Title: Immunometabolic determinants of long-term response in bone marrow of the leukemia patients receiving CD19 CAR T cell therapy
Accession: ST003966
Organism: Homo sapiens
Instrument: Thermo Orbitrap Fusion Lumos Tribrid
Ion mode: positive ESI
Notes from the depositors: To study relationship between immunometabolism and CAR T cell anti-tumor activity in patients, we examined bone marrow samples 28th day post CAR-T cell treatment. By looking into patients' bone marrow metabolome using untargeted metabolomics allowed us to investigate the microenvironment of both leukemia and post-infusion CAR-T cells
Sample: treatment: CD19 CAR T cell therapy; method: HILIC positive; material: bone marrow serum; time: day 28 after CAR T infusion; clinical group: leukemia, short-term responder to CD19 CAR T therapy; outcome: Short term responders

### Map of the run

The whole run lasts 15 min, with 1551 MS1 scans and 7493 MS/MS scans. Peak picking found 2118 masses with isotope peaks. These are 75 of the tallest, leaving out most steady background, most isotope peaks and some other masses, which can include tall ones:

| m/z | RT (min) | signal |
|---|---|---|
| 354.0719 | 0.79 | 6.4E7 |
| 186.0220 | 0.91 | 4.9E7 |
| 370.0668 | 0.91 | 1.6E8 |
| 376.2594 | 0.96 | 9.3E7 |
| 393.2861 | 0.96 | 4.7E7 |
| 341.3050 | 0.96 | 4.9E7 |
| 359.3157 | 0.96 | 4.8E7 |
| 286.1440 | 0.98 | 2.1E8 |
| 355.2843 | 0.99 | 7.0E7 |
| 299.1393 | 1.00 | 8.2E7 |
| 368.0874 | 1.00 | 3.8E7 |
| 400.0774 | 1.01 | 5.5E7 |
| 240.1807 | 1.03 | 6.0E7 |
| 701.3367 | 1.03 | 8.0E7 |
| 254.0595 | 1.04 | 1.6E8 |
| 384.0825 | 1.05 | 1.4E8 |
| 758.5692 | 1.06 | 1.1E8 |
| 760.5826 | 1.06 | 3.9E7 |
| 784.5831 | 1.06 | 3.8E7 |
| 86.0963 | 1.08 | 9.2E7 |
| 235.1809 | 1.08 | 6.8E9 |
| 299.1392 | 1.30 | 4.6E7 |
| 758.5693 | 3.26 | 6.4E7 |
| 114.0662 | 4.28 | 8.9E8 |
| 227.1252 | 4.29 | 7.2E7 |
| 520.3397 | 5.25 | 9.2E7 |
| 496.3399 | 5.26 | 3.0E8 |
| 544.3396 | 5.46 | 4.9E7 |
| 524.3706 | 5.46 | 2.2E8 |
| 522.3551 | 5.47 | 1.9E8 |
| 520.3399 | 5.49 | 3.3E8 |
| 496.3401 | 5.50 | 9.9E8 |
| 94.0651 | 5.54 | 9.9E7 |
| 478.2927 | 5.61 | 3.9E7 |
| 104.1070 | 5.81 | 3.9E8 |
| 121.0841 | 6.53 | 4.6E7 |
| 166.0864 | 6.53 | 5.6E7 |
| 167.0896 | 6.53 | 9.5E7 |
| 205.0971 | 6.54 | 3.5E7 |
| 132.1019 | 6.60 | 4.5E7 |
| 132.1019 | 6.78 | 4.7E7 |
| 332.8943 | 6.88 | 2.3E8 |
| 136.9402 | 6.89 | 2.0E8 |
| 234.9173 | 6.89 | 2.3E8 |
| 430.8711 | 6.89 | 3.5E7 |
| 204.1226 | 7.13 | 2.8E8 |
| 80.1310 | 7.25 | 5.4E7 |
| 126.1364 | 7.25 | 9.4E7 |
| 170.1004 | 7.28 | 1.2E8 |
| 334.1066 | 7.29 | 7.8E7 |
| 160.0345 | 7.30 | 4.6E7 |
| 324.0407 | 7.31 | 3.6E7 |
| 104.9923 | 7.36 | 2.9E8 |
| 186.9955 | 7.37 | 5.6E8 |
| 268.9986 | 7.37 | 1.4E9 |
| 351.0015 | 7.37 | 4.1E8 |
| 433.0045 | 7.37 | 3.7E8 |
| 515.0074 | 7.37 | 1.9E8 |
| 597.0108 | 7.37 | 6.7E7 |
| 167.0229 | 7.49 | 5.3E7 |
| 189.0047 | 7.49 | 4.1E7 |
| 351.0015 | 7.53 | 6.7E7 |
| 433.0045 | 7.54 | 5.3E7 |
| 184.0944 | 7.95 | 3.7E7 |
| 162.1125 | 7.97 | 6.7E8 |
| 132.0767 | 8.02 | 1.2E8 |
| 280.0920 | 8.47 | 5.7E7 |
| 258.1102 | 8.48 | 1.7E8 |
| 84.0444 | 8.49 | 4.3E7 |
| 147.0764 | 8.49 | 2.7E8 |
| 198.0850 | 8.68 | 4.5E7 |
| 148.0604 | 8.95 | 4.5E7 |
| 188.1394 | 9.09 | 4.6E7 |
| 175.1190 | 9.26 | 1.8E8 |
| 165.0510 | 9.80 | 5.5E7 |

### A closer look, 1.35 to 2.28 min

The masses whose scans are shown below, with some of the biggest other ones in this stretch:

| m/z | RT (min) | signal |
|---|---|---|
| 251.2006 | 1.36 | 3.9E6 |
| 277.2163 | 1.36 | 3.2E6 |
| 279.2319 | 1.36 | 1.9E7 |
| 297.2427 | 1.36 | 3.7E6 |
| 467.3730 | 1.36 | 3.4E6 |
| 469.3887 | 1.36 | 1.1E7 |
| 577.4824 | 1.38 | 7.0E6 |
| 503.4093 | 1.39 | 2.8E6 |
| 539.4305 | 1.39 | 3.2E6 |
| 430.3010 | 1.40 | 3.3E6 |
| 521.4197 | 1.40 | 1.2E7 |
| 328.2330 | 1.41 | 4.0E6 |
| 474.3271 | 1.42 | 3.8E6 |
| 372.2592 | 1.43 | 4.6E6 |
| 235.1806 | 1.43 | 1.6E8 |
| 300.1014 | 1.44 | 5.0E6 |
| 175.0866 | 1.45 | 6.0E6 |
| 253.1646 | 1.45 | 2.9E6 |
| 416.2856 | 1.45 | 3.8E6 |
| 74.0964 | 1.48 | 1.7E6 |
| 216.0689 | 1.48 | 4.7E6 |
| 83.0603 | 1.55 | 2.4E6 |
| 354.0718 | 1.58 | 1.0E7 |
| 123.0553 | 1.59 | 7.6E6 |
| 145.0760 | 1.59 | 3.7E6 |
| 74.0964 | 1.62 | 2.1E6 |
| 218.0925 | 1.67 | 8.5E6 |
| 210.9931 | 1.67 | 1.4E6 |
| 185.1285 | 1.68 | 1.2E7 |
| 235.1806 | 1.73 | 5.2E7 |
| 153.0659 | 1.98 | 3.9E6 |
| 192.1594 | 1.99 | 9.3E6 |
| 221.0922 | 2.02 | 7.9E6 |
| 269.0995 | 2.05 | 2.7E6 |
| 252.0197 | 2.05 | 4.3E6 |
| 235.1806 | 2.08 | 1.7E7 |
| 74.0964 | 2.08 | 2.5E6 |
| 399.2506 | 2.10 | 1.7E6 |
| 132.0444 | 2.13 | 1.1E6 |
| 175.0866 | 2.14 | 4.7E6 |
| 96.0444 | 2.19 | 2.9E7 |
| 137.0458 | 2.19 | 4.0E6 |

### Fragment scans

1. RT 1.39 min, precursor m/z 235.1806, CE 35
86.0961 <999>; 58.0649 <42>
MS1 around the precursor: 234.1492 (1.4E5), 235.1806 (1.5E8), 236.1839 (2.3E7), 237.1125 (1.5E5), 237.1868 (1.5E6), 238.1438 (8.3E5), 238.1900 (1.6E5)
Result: Likely formula C14H22N2O ([M+H]+, ion C14H23N2O+). Confidence 0.99.
Peak assignments:
- m/z 86.0961 C5H12N+ loss of C9H11NO
- m/z 58.0649 C3H8N+ loss of C11H15NO

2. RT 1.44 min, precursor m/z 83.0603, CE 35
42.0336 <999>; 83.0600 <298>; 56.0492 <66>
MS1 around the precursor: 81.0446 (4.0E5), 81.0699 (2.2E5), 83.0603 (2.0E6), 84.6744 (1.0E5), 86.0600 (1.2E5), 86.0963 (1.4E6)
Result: Ion formula C4H7N2+; adduct and structure open. Confidence 0.99.
Peak assignments:
- m/z 83.0600 C4H7N2+ precursor
- m/z 56.0492 C3H6N+ loss of HCN
- m/z 42.0336 C2H4N+ loss of C2H3N

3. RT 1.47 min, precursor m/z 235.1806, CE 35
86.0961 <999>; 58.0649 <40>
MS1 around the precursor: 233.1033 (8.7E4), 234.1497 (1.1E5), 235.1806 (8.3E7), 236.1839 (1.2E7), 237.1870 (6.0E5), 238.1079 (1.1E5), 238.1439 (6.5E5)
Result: Likely formula C14H22N2O ([M+H]+, ion C14H23N2O+). Confidence 0.99.
Peak assignments:
- m/z 86.0961 C5H12N+ loss of C9H11NO
- m/z 58.0649 C3H8N+ loss of C11H15NO

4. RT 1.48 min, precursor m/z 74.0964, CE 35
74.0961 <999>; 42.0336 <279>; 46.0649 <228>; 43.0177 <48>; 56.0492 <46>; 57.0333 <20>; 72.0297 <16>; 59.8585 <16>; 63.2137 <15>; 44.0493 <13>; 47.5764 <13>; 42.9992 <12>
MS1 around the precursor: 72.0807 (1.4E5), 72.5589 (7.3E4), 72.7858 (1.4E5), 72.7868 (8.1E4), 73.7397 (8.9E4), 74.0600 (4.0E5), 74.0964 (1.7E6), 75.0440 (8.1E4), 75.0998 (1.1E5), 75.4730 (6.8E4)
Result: Ion formula C4H12N+; adduct and structure open.

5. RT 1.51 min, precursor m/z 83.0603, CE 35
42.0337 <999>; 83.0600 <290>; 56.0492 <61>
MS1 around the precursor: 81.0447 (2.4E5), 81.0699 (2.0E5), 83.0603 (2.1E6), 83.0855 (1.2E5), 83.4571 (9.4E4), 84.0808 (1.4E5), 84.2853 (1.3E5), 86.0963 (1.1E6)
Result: Ion formula C4H7N2+; adduct and structure open. Confidence 0.99.
Peak assignments:
- m/z 83.0600 C4H7N2+ precursor
- m/z 56.0492 C3H6N+ loss of HCN
- m/z 42.0337 C2H4N+ loss of C2H3N

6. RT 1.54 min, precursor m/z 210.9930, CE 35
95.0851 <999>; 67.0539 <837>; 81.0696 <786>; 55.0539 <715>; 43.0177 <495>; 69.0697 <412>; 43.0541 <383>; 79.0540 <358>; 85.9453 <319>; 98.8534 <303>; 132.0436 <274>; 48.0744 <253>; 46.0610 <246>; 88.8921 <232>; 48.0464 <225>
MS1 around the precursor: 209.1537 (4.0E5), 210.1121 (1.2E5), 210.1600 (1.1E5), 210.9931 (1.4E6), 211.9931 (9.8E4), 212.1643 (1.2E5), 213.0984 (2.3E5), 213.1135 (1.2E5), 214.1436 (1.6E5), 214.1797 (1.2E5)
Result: No formula scored well. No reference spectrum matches.

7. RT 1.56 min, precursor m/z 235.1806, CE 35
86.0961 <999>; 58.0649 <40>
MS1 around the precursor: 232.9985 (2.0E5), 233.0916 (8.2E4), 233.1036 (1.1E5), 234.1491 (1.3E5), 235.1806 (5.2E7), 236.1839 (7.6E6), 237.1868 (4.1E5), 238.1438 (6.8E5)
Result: Likely formula C14H22N2O ([M+H]+, ion C14H23N2O+). Confidence 0.99.
Peak assignments:
- m/z 86.0961 C5H12N+ loss of C9H11NO
- m/z 58.0649 C3H8N+ loss of C11H15NO

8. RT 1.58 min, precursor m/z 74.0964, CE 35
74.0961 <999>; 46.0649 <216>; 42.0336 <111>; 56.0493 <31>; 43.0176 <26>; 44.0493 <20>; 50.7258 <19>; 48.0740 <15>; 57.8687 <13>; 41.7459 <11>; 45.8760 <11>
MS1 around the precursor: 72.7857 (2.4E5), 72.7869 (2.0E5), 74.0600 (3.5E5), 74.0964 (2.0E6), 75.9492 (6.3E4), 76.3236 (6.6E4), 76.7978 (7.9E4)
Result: Ion formula C4H12N+; adduct and structure open. Confidence 0.99. Class: Organonitrogen compounds. May be an in-source fragment.
Peak assignments:
- m/z 74.0961 C4H12N+ precursor
- m/z 46.0649 C2H8N+ loss of C2H4
- m/z 44.0493 C2H6N+ loss of C2H6

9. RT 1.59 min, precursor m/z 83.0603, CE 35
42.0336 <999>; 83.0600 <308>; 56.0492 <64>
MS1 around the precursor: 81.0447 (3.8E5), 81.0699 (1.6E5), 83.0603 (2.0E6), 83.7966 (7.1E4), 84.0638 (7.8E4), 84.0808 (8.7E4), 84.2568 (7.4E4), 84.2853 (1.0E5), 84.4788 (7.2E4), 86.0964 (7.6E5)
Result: Ion formula C4H7N2+; adduct and structure open. Confidence 0.99.
Peak assignments:
- m/z 83.0600 C4H7N2+ precursor
- m/z 56.0492 C3H6N+ loss of HCN
- m/z 42.0336 C2H4N+ loss of C2H3N

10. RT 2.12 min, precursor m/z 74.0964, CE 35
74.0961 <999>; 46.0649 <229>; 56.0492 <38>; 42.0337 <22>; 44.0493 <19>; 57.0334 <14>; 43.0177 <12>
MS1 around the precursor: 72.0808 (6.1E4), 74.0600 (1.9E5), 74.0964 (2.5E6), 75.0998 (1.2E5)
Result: Ion formula C4H12N+; adduct and structure open. Confidence 1.00. Class: Organonitrogen compounds. May be an in-source fragment.
Peak assignments:
- m/z 74.0961 C4H12N+ precursor
- m/z 46.0649 C2H8N+ loss of C2H4
- m/z 44.0493 C2H6N+ loss of C2H6

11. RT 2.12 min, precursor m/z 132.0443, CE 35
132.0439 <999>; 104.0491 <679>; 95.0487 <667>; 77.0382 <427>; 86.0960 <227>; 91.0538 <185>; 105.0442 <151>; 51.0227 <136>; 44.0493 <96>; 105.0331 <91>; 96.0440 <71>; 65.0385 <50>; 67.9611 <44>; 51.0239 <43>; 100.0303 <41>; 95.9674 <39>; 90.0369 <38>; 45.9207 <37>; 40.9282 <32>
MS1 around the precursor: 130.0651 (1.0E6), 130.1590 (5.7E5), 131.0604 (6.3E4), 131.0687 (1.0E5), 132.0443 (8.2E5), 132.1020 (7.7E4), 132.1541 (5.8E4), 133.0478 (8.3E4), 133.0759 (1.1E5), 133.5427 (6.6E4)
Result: Best ion formula, uncertain: C8H6NO+. The call may need more than this one scan.

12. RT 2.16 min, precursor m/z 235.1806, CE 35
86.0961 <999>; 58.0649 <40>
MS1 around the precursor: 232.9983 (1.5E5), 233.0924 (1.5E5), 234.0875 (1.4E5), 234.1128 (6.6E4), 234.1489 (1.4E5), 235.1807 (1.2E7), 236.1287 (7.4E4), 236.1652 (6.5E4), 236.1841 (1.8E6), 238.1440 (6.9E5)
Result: Likely formula C14H22N2O ([M+H]+, ion C14H23N2O+). Confidence 0.99.
Peak assignments:
- m/z 86.0961 C5H12N+ loss of C9H11NO

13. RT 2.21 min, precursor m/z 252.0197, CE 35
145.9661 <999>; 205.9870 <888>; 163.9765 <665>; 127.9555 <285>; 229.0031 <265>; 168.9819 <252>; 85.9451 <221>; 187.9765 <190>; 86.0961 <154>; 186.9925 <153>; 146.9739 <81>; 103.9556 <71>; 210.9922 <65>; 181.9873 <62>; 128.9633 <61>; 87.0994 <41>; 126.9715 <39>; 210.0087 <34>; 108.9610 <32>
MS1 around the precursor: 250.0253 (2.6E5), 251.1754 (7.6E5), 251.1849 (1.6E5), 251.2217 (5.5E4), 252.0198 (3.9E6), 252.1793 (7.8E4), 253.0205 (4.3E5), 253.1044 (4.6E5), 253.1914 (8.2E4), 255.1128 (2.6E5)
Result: Likely inorganic or metal-containing ion. Confidence 0.80.

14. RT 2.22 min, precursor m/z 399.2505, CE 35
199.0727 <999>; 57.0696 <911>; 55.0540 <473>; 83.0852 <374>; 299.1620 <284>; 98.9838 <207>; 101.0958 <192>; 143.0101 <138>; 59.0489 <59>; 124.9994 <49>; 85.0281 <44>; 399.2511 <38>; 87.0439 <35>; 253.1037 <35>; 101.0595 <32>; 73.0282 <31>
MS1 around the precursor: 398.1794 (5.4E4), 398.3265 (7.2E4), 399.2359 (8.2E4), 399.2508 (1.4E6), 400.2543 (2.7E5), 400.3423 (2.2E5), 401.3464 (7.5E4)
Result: [M+H]+ of C18H39O7P; best candidate, uncertain: Tri(butoxyethyl)phosphate, CCCCOCCOP(=O)(OCCOCCCC)OCCOCCCC. Confidence 0.54. Class: Organic phosphoric acids and derivatives.
Chance of each structure for C18H39O7P [M+H]+:
- Tri(butoxyethyl)phosphate, CCCCOCCOP(=O)(OCCOCCCC)OCCOCCCC 54%
- something else 46%
Peak assignments:
- m/z 399.2511 C18H40O7P+ precursor
- m/z 199.0727 C6H16O5P+
- m/z 143.0101 C2H8O5P+
- m/z 124.9994 C2H6O4P+
- m/z 101.0958 C6H13O+
- m/z 98.9838 H4O4P+
- m/z 85.0281 C4H5O2+
- m/z 83.0852 C6H11+
- m/z 59.0489 C3H7O+
- m/z 57.0696 C4H9+
- m/z 55.0540 C4H7+

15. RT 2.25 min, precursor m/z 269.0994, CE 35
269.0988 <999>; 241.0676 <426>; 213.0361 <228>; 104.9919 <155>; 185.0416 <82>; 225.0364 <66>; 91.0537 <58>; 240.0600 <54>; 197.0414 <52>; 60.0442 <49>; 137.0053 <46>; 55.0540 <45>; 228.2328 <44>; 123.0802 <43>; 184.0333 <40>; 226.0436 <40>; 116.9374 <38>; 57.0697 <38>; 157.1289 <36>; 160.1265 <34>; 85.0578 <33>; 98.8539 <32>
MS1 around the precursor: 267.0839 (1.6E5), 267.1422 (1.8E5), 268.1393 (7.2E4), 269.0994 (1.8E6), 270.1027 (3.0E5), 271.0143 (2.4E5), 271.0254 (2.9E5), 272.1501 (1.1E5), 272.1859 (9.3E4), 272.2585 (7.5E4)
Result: Likely 2,4-Diethyl-thioxanthen-9-one, CCc1cc(CC)c2sc3ccccc3c(=O)c2c1 or a close isomer (C17H16OS, [M+H]+). Confidence 0.90. Class: Benzothiophenes.
Chance of each structure for C17H16OS [M+H]+:
- 2,4-Diethyl-thioxanthen-9-one, CCc1cc(CC)c2sc3ccccc3c(=O)c2c1 45%
- something else 55%
Peak assignments:
- m/z 269.0988 C17H17OS+ precursor
- m/z 241.0676 C15H13OS+ loss of C2H4
- m/z 240.0600 C15H12OS+•
- m/z 225.0364 C14H9OS+ loss of C3H8
- m/z 213.0361 C13H9OS+ loss of C4H8
- m/z 197.0414 C13H9S+ loss of C4H8O
- m/z 185.0416 C12H9S+ loss of C5H8O
- m/z 137.0053 C7H5OS+ loss of C10H12
- m/z 123.0802 C8H11O+ loss of C9H6S
- m/z 91.0537 C7H7+ loss of C10H10OS
- m/z 57.0697 C4H9+
- m/z 55.0540 C4H7+

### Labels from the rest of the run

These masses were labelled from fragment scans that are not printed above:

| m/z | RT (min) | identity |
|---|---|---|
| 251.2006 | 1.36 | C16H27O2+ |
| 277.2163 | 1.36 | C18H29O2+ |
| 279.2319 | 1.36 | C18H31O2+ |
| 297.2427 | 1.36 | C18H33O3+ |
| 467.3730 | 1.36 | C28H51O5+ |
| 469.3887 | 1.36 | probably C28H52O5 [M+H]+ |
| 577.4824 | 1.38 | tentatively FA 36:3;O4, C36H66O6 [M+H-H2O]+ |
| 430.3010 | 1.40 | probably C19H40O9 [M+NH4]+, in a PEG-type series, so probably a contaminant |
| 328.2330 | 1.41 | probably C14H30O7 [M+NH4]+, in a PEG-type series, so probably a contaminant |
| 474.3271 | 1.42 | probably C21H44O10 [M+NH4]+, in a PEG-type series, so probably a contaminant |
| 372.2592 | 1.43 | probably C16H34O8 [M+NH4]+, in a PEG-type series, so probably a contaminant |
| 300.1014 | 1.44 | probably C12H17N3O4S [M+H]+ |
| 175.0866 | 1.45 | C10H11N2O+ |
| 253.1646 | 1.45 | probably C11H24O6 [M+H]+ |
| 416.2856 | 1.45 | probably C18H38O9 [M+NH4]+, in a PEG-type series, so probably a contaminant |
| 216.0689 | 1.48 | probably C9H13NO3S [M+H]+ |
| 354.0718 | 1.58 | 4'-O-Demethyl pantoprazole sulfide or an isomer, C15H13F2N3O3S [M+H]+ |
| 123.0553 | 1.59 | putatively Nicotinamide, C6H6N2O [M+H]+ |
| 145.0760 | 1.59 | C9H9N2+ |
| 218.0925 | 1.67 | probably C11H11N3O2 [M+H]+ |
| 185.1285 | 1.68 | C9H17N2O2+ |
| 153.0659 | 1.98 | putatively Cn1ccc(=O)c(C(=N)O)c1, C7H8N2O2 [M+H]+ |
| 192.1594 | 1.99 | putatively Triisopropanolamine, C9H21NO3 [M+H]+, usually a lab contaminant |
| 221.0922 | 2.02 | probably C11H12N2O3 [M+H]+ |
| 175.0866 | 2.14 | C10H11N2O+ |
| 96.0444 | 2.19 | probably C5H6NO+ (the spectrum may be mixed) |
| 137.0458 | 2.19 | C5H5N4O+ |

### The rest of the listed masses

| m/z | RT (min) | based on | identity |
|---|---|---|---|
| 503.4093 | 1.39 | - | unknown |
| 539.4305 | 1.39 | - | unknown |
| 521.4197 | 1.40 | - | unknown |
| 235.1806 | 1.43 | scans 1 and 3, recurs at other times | probably C14H22N2O [M+H]+ (perhaps background, or a peak's tail) |
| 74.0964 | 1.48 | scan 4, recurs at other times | probably C4H12N+ (perhaps background, or a peak's tail) |
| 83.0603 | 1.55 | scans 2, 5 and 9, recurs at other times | C4H7N2+ (perhaps background, or a peak's tail) |
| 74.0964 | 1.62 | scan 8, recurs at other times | C4H12N+ (perhaps background, or a peak's tail) |
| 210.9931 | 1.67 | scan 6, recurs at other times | unknown (perhaps background, or a peak's tail) |
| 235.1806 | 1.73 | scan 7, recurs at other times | probably C14H22N2O [M+H]+ (perhaps background, or a peak's tail) |
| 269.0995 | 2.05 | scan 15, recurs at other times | likely 2,4-Diethyl-thioxanthen-9-one or an isomer, C17H16OS [M+H]+, usually a lab contaminant (perhaps background, or a peak's tail) |
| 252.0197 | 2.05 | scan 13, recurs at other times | probably an inorganic or metal-containing ion (perhaps background, or a peak's tail) |
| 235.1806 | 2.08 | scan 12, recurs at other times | probably C14H22N2O [M+H]+ (perhaps background, or a peak's tail) |
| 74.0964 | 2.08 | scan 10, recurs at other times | C4H12N+ (perhaps background, or a peak's tail) |
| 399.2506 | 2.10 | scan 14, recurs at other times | tentatively Tri(butoxyethyl)phosphate, C18H39O7P [M+H]+, usually a lab contaminant (perhaps background, or a peak's tail) |
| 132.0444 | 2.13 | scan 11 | tentatively C8H6NO+ |